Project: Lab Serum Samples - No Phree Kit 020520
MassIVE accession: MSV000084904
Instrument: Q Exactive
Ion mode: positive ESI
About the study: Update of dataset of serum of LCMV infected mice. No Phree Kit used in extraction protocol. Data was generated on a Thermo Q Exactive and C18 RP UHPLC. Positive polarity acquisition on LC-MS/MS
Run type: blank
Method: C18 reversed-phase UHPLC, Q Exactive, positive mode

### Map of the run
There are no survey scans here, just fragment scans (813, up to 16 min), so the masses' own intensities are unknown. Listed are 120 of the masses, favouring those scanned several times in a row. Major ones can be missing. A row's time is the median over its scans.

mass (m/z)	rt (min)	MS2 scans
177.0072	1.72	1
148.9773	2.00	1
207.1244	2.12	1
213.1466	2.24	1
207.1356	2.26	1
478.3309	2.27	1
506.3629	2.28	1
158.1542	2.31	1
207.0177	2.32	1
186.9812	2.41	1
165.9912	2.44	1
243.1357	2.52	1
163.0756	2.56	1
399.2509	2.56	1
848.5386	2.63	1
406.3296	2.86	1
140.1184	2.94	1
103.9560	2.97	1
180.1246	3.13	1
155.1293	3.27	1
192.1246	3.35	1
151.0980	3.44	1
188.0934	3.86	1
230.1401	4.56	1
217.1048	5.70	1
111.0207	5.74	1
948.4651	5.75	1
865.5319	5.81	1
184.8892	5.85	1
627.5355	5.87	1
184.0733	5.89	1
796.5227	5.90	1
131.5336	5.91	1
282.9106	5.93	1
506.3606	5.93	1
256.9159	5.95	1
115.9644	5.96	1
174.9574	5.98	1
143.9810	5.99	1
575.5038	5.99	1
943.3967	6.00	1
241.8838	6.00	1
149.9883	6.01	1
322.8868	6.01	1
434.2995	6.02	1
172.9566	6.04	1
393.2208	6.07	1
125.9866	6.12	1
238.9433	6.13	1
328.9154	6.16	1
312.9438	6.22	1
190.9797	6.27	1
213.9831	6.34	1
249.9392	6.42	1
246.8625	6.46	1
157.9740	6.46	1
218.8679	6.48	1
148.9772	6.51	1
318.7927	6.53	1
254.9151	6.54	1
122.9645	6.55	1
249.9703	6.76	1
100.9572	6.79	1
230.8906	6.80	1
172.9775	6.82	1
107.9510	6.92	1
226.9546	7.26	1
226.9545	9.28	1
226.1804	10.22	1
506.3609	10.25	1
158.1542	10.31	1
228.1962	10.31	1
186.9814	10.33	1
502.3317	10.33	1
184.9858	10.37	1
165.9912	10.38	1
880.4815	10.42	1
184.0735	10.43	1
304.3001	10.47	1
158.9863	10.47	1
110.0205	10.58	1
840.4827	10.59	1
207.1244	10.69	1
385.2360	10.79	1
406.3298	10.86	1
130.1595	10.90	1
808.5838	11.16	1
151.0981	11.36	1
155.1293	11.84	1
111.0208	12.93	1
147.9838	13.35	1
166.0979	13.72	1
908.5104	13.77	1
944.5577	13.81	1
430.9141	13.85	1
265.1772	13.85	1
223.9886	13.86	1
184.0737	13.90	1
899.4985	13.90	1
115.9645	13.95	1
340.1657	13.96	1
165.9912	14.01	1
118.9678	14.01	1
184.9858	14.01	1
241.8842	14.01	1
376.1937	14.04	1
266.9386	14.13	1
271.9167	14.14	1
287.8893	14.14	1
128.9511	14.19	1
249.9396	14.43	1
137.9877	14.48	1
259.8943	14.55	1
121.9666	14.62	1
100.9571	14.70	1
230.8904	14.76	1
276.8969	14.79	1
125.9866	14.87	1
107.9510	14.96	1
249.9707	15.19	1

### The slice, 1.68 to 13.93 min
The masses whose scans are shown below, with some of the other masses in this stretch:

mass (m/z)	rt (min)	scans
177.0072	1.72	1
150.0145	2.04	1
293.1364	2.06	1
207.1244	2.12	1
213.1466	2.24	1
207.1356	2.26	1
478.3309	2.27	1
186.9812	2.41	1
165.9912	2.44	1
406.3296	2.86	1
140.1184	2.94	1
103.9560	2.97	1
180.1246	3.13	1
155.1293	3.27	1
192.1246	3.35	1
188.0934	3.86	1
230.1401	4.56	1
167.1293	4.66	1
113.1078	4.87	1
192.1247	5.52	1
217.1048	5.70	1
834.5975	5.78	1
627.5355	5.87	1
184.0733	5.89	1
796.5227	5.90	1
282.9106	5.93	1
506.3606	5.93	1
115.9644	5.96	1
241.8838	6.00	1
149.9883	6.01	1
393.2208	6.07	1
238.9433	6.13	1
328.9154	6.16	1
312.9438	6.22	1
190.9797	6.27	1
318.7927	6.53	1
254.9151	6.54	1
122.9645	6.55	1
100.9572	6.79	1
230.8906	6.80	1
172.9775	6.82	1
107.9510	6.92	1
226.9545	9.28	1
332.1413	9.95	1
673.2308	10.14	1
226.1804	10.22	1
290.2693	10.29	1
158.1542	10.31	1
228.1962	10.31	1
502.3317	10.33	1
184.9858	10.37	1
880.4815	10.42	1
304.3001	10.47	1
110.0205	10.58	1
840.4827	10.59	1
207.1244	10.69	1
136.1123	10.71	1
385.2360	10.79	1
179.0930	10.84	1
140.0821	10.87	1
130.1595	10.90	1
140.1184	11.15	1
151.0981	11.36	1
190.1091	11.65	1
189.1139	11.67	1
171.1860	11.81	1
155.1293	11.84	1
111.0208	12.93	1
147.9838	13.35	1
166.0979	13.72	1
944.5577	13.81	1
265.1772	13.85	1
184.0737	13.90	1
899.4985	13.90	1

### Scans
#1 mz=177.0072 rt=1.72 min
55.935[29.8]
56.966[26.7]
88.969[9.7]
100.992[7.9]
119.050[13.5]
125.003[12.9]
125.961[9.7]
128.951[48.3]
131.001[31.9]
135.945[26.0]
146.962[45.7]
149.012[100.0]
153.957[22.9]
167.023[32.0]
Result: Reads as iron adduct ion (FeC2H9N4O2+). (p = 0.91)

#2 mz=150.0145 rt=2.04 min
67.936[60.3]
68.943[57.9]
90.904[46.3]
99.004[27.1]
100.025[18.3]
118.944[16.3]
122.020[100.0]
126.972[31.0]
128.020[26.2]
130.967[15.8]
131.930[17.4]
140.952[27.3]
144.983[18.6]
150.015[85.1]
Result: Reads as inorganic or metal-containing ion. (p = 0.80)

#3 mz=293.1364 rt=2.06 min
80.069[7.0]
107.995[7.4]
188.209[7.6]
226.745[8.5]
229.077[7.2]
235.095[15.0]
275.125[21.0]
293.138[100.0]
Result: Ion formula probably C14H22NaO5+. This scan alone may not settle the call.

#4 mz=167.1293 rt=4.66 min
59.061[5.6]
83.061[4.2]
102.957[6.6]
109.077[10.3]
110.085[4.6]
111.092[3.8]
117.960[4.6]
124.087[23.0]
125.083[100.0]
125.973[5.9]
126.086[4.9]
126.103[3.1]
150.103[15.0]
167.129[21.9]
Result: Likely formula C8H14N4 ([M+H]+, ion C8H15N4+). (p = 0.86).
Fragment ions: 59.061 = C2H7N2+; 83.061 = C4H7N2+ (loss of C4H8N2); 109.077 = C6H9N2+ (loss of C2H6N2); 124.087 = C6H10N3+ (loss of C2H5N); 125.083 = C5H9N4+ (loss of C3H6); 150.103 = C8H12N3+ (loss of NH3); 167.129 = C8H15N4+ (precursor)

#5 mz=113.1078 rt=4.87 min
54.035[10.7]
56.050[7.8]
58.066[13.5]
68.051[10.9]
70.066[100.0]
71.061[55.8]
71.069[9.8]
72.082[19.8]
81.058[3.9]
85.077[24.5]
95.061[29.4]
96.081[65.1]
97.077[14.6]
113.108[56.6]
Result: Likely formula C6H12N2 ([M+H]+, ion C6H13N2+). (p = 0.93).
Fragment ions: 54.035 = C3H4N+ (loss of C3H9N); 56.050 = C3H6N+ (loss of C3H7N); 58.066 = C3H8N+ (loss of C3H5N); 68.051 = C4H6N+ (loss of C2H7N); 70.066 = C4H8N+ (loss of C2H5N); 71.061 = C3H7N2+ (loss of C3H6); 72.082 = C4H10N+ (loss of C2H3N); 85.077 = C4H9N2+ (loss of C2H4); 96.081 = C6H10N+ (loss of NH3); 97.077 = C5H9N2+ (loss of CH4); 113.108 = C6H13N2+ (precursor)

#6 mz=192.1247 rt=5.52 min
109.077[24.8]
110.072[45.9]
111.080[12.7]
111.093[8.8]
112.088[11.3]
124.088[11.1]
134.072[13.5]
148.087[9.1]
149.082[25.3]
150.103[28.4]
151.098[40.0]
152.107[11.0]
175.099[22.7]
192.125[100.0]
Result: Ion formula C9H14N5+; adduct and structure open. (p = 0.98).
Fragment ions: 109.077 = C6H9N2+ (loss of C3H5N3); 110.072 = C5H8N3+ (loss of C4H6N2); 111.093 = C6H11N2+ (loss of C3H3N3); 112.088 = C5H10N3+ (loss of C4H4N2); 124.088 = C6H10N3+ (loss of C3H4N2); 134.072 = C7H8N3+ (loss of C2H6N2); 148.087 = C8H10N3+ (loss of CH4N2); 149.082 = C7H9N4+ (loss of C2H5N); 150.103 = C8H12N3+ (loss of CH2N2); 151.098 = C7H11N4+ (loss of C2H3N); 152.107 = C7H12N4+•; 175.099 = C9H11N4+ (loss of NH3); 192.125 = C9H14N5+ (precursor)

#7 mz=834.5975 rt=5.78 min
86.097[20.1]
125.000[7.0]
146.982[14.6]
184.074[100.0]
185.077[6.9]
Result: [M+H]+ of PC 40:6, C48H84NO8P. (p = 0.97).
Fragment ions: 86.097 = C5H12N+; 125.000 = C2H6O4P+; 184.074 = C5H15NO4P+

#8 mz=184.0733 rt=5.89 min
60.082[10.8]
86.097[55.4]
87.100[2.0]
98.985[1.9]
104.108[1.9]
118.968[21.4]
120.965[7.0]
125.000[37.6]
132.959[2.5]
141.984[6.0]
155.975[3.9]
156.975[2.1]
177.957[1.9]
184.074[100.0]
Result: Ion formula C5H15NO4P+; adduct and structure open. (p = 1.00). Class: Organonitrogen compounds.
Fragment ions: 60.082 = C3H10N+; 86.097 = C5H12N+ (loss of H3PO4); 125.000 = C2H6O4P+ (loss of C3H9N); 184.074 = C5H15NO4P+ (precursor)

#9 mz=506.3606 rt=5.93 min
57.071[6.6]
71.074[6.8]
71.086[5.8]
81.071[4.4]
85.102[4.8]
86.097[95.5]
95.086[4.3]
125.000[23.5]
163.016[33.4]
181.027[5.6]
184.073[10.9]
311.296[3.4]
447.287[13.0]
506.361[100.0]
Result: Ion formula C26H53NO6P+; adduct and structure open. (p = 1.00). Class: Glycerophospholipids.
Fragment ions: 57.071 = C4H9+; 71.086 = C5H11+; 81.071 = C6H9+; 85.102 = C6H13+; 86.097 = C5H12N+; 95.086 = C7H11+; 125.000 = C2H6O4P+; 163.016 = C5H8O4P+; 181.027 = C5H10O5P+; 184.073 = C5H15NO4P+; 506.361 = C26H53NO6P+ (precursor)

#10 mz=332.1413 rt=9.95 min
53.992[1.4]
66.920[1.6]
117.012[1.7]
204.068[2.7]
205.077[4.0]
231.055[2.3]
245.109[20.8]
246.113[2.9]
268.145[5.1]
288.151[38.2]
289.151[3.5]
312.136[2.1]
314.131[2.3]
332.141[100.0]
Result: Likely formula C17H18FN3O3 ([M+H]+, ion C17H19FN3O3+). (p = 0.98). Class: Quinolines and derivatives.
Fragment ions: 288.151 = C16H19FN3O+ (loss of CO2); 312.136 = C17H18N3O3+ (loss of HF); 314.131 = C17H17FN3O2+ (loss of H2O); 332.141 = C17H19FN3O3+ (precursor)

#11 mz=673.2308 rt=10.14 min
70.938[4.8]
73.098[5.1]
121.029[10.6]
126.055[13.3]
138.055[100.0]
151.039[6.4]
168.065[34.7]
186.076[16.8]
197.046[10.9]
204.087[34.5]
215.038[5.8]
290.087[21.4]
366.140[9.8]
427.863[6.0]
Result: Ion formula C25H41N2O19+; adduct and structure open. (p = 1.00). Class: Organooxygen compounds.
Fragment ions: 121.029 = C7H5O2+; 126.055 = C6H8NO2+; 138.055 = C7H8NO2+; 168.065 = C8H10NO3+; 186.076 = C8H12NO4+; 197.046 = C9H9O5+; 204.087 = C8H14NO5+; 366.140 = C14H24NO10+
Structure candidates for C25H42N2O20 [M+H-H2O]+, most likely first: beta-Neup5Gc-(2->6)-Galp-(1->4)-GlcpNAc, CC(=O)NC1C(O)OC(CO)C(OC2OC(COC3(C(=O)O)CC(O)C(NC(=O)CO)C(C(O)C(O)CO)O3)C(O)C(O)C2O)C1O: 9%; alpha-Neup5Gc-(2->3)-Galp-(1->4)-GlcNAcp, CC(=O)NC1C(O)OC(CO)C(OC2OC(CO)C(O)C(OC3(C(=O)O)CC(O)C(NC(=O)CO)C(C(O)C(O)CO)O3)C2O)C1O: 4%; not listed: 87%

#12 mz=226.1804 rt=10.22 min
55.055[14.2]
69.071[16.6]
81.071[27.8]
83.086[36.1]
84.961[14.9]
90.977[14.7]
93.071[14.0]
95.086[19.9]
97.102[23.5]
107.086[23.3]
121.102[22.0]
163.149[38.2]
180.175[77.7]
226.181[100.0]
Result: Ion formula C13H24NO2+; adduct and structure open. (p = 1.00).
Fragment ions: 55.055 = C4H7+; 69.071 = C5H9+; 81.071 = C6H9+; 83.086 = C6H11+; 93.071 = C7H9+; 95.086 = C7H11+; 97.102 = C7H13+; 107.086 = C8H11+; 121.102 = C9H13+; 163.149 = C12H19+ (loss of CH5NO2); 180.175 = C12H22N+ (loss of CH2O2); 226.181 = C13H24NO2+ (precursor)
Structure candidates, most likely first: 13-amino-13-oxotridecanoic acid, NC(=O)CCCCCCCCCCCC(=O)O as [M+H-H2O]+ (in silico): 9%; azacyclotetradecane-2,14-dione, O=C1CCCCCCCCCCCC(=O)N1 as [M+H]+: 3%; 12-(methylamino)-12-oxododecanoic acid, CNC(=O)CCCCCCCCCCC(=O)O as [M+H-H2O]+: 3%; not listed: 85%

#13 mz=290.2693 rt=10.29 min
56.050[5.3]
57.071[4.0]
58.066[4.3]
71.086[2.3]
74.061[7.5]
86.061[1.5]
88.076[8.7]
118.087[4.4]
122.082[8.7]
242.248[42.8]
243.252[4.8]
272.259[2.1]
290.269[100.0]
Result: Ion formula C16H36NO3+; adduct and structure open. (p = 0.99). Class: Organonitrogen compounds.
Fragment ions: 56.050 = C3H6N+; 57.071 = C4H9+; 58.066 = C3H8N+; 71.086 = C5H11+; 74.061 = C3H8NO+; 88.076 = C4H10NO+; 118.087 = C5H12NO2+; 122.082 = C4H12NO3+; 242.248 = C15H32NO+ (loss of CH4O2); 272.259 = C16H34NO2+ (loss of H2O); 290.269 = C16H36NO3+ (precursor)

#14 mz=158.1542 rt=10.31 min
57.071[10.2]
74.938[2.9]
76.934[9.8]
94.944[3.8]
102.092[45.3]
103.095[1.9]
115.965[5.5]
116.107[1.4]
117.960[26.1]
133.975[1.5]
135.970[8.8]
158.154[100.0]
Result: Likely formula C9H19NO ([M+H]+, ion C9H20NO+). (p = 0.91).
Fragment ions: 57.071 = C4H9+; 102.092 = C5H12NO+ (loss of C4H8); 158.154 = C9H20NO+ (precursor)

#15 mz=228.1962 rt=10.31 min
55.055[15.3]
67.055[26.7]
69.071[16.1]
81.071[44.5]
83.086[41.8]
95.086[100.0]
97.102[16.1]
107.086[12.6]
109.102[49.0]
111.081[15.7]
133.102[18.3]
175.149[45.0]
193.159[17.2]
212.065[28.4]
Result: Ion formula C13H26NO2+; adduct and structure open. (p = 1.00).
Fragment ions: 55.055 = C4H7+; 67.055 = C5H7+; 69.071 = C5H9+; 81.071 = C6H9+; 83.086 = C6H11+; 95.086 = C7H11+; 97.102 = C7H13+; 107.086 = C8H11+; 109.102 = C8H13+; 111.081 = C7H11O+; 133.102 = C10H13+; 175.149 = C13H19+ (loss of 2 H2O + NH3); 193.159 = C13H21O+ (loss of H2O + NH3)

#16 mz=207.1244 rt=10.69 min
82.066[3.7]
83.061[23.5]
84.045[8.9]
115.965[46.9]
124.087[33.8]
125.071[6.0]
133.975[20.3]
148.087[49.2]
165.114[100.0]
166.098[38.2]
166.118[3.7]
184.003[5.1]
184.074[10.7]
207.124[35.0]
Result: Ion formula C10H15N4O+; adduct and structure open. (p = 0.95).
Fragment ions: 83.061 = C4H7N2+; 84.045 = C4H6NO+; 124.087 = C6H10N3+ (loss of C4H5NO); 125.071 = C6H9N2O+ (loss of C4H6N2); 148.087 = C8H10N3+ (loss of C2H5NO); 165.114 = C8H13N4+ (loss of C2H2O); 166.098 = C8H12N3O+ (loss of C2H3N); 207.124 = C10H15N4O+ (precursor)

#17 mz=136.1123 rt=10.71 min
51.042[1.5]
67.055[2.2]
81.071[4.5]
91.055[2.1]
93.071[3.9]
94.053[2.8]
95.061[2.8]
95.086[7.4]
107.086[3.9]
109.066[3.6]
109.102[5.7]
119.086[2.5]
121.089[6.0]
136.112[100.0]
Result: Ion formula C9H14N+; adduct and structure open. (p = 1.00).
Fragment ions: 67.055 = C5H7+ (loss of C4H7N); 81.071 = C6H9+ (loss of C3H5N); 91.055 = C7H7+ (loss of C2H7N); 93.071 = C7H9+ (loss of C2H5N); 95.086 = C7H11+ (loss of C2H3N); 107.086 = C8H11+ (loss of CH3N); 109.102 = C8H13+ (loss of HCN); 119.086 = C9H11+ (loss of NH3); 121.089 = C8H11N+•; 136.112 = C9H14N+ (precursor)

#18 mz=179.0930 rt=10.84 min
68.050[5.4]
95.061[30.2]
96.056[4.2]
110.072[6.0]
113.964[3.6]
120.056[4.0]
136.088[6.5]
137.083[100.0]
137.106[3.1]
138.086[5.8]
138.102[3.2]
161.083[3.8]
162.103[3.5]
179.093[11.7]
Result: Ion formula C8H11N4O+; adduct and structure open. (p = 1.00).
Fragment ions: 68.050 = C4H6N+; 95.061 = C5H7N2+ (loss of C3H4N2O); 96.056 = C4H6N3+ (loss of C4H5NO); 110.072 = C5H8N3+ (loss of C3H3NO); 120.056 = C6H6N3+ (loss of C2H5NO); 136.088 = C7H10N3+ (loss of HNCO); 137.083 = C6H9N4+ (loss of C2H2O); 179.093 = C8H11N4O+ (precursor)

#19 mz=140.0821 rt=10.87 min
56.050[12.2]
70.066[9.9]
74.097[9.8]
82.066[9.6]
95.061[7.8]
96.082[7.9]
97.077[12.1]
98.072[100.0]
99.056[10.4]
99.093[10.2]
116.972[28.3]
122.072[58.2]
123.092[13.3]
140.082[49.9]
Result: Likely formula C6H9N3O ([M+H]+, ion C6H10N3O+). (p = 0.96). Class: Organonitrogen compounds.
Fragment ions: 56.050 = C3H6N+ (loss of C3H4N2O); 70.066 = C4H8N+ (loss of C2H2N2O); 82.066 = C5H8N+ (loss of CH2N2O); 95.061 = C5H7N2+ (loss of CH3NO); 97.077 = C5H9N2+ (loss of HNCO); 98.072 = C4H8N3+ (loss of C2H2O); 99.056 = C4H7N2O+ (loss of C2H3N); 122.072 = C6H8N3+ (loss of H2O); 140.082 = C6H10N3O+ (precursor)

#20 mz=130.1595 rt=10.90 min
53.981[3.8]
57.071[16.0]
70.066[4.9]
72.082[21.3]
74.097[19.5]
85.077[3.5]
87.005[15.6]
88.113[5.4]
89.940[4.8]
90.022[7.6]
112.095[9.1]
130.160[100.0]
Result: Ion formula C8H20N+; adduct and structure open. (p = 1.00). Class: Organonitrogen compounds.
Fragment ions: 57.071 = C4H9+ (loss of C4H11N); 72.082 = C4H10N+ (loss of C4H10); 74.097 = C4H12N+ (loss of C4H8); 88.113 = C5H14N+ (loss of C3H6); 130.160 = C8H20N+ (precursor)

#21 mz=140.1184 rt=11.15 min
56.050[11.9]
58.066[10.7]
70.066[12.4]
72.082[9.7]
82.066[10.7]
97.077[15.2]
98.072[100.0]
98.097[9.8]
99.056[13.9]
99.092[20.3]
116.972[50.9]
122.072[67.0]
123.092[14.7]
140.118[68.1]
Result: Ion formula C7H14N3+; adduct and structure open. (p = 0.99).
Fragment ions: 56.050 = C3H6N+ (loss of C4H8N2); 58.066 = C3H8N+ (loss of C4H6N2); 70.066 = C4H8N+ (loss of C3H6N2); 72.082 = C4H10N+ (loss of C3H4N2); 82.066 = C5H8N+ (loss of C2H6N2); 97.077 = C5H9N2+ (loss of C2H5N); 98.072 = C4H8N3+ (loss of C3H6); 98.097 = C6H12N+ (loss of CH2N2); 99.092 = C5H11N2+ (loss of C2H3N); 123.092 = C7H11N2+ (loss of NH3); 140.118 = C7H14N3+ (precursor)

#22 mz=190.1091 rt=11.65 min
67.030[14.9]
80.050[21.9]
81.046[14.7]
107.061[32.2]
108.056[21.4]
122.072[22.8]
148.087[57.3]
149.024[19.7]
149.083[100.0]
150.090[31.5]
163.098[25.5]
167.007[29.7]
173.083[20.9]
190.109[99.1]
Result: Ion formula C9H12N5+; adduct and structure open. (p = 0.97).
Fragment ions: 67.030 = C3H3N2+; 80.050 = C5H6N+; 81.046 = C4H5N2+; 107.061 = C6H7N2+ (loss of C3H5N3); 108.056 = C5H6N3+ (loss of C4H6N2); 122.072 = C6H8N3+ (loss of C3H4N2); 148.087 = C8H10N3+ (loss of CH2N2); 149.083 = C7H9N4+ (loss of C2H3N); 150.090 = C7H10N4+•; 163.098 = C8H11N4+ (loss of HCN); 173.083 = C9H9N4+ (loss of NH3); 190.109 = C9H12N5+ (precursor)

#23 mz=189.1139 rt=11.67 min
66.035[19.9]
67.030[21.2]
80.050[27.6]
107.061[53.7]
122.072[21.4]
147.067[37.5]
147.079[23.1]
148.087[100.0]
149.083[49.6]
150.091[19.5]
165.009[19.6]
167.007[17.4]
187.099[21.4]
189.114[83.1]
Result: Ion formula C10H13N4+; adduct and structure open. This ion alone may not settle the call. (p = 0.90).
Fragment ions: 66.035 = C4H4N+; 67.030 = C3H3N2+; 80.050 = C5H6N+; 107.061 = C6H7N2+ (loss of C4H6N2); 122.072 = C6H8N3+ (loss of C4H5N); 147.067 = C7H7N4+ (loss of C3H6); 147.079 = C8H9N3+•; 148.087 = C8H10N3+ (loss of C2H3N); 149.083 = C7H9N4+ (loss of C3H4); 150.091 = C7H10N4+•; 189.114 = C10H13N4+ (precursor)

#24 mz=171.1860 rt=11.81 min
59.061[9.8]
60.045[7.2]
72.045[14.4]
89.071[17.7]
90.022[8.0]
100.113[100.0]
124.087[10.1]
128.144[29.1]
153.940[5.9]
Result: Ion formula C10H23N2+; adduct and structure open. (p = 0.99). Class: Organonitrogen compounds.
Fragment ions: 59.061 = C2H7N2+; 100.113 = C6H14N+ (loss of C4H9N); 128.144 = C8H18N+ (loss of C2H5N)
Structure candidates for C10H22N2 [M+H]+, most likely first: N'-cyclobutylhexane-1,6-diamine, NCCCCCCNC1CCC1: 11%; not listed: 89%

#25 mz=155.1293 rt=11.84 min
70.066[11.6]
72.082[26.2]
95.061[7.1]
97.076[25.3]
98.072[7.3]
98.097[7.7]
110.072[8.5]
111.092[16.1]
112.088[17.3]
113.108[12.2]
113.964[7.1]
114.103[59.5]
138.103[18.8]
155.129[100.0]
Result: Ion formula C7H15N4+; adduct and structure open. (p = 1.00).
Fragment ions: 70.066 = C4H8N+ (loss of C3H7N3); 72.082 = C4H10N+ (loss of C3H5N3); 95.061 = C5H7N2+ (loss of C2H8N2); 97.076 = C5H9N2+ (loss of C2H6N2); 98.072 = C4H8N3+ (loss of C3H7N); 98.097 = C6H12N+ (loss of CH3N3); 110.072 = C5H8N3+ (loss of C2H7N); 111.092 = C6H11N2+ (loss of CH4N2); 112.088 = C5H10N3+ (loss of C2H5N); 113.108 = C6H13N2+ (loss of CH2N2); 114.103 = C5H12N3+ (loss of C2H3N); 138.103 = C7H12N3+ (loss of NH3); 155.129 = C7H15N4+ (precursor)

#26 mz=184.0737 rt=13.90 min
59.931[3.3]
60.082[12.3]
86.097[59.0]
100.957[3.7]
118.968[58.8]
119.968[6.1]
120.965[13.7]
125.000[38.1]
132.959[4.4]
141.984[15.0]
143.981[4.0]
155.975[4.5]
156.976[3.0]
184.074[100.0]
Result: Ion formula C5H15NO4P+; adduct and structure open. (p = 1.00). Class: Organonitrogen compounds.
Fragment ions: 60.082 = C3H10N+; 86.097 = C5H12N+ (loss of H3PO4); 125.000 = C2H6O4P+ (loss of C3H9N); 184.074 = C5H15NO4P+ (precursor)
Structure candidates for C5H14NO4P [M]+, most likely first: Phosphocholine, C[N+](C)(C)CCOP(=O)([O-])O: 48%; not listed: 52%

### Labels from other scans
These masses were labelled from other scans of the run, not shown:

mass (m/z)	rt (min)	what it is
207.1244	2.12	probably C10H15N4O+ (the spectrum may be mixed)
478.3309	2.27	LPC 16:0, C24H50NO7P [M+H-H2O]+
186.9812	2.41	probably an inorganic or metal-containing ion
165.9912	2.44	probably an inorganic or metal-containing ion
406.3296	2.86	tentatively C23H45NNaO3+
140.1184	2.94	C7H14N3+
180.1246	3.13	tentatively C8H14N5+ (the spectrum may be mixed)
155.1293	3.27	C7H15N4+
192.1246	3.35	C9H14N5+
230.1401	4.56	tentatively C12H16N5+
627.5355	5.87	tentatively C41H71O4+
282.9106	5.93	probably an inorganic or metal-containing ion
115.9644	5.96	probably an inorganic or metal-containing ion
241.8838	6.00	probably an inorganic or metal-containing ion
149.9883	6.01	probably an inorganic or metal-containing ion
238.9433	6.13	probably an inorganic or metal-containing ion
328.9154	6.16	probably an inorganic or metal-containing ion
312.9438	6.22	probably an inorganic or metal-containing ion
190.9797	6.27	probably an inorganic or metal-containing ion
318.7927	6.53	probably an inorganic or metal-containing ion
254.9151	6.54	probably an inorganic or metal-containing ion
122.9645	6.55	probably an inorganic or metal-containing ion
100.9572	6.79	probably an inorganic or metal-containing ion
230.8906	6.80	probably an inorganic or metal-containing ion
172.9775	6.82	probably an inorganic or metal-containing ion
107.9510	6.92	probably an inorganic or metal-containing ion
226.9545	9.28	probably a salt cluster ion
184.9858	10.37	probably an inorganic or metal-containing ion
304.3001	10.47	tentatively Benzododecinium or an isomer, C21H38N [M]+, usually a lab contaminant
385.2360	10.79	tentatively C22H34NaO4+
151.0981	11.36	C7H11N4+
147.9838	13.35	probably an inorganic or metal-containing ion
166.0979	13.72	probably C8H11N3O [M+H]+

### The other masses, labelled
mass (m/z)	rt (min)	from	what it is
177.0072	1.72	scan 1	probably an iron adduct ion
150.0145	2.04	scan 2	probably an inorganic or metal-containing ion
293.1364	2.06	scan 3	tentatively C14H22NaO5+
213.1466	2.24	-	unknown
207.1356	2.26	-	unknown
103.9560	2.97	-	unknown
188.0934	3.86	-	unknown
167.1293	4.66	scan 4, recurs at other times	probably C8H14N4 [M+H]+ (perhaps background, or a peak's tail)
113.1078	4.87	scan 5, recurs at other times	probably C6H12N2 [M+H]+ (perhaps background, or a peak's tail)
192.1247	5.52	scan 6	C9H14N5+
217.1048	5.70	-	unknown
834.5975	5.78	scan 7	PC 40:6, C48H84NO8P [M+H]+
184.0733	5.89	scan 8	C5H15NO4P+
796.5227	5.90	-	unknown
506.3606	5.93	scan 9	C26H53NO6P+
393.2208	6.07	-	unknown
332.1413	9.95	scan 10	probably C17H18FN3O3 [M+H]+
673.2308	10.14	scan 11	C25H41N2O19+
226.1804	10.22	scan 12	C13H24NO2+
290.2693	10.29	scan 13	C16H36NO3+
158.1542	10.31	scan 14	probably C9H19NO [M+H]+
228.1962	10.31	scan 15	C13H26NO2+
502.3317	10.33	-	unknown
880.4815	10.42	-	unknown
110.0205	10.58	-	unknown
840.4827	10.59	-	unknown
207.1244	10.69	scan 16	C10H15N4O+
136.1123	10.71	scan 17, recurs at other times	C9H14N+ (perhaps background, or a peak's tail)
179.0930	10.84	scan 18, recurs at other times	C8H11N4O+ (perhaps background, or a peak's tail)
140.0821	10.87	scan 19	probably C6H9N3O [M+H]+
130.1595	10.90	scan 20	C8H20N+
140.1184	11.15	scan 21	C7H14N3+
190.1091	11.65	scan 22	C9H12N5+
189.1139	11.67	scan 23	probably C10H13N4+
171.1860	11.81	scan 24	C10H23N2+
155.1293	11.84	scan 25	C7H15N4+
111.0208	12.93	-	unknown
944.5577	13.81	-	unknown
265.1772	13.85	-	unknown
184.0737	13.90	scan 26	C5H15NO4P+
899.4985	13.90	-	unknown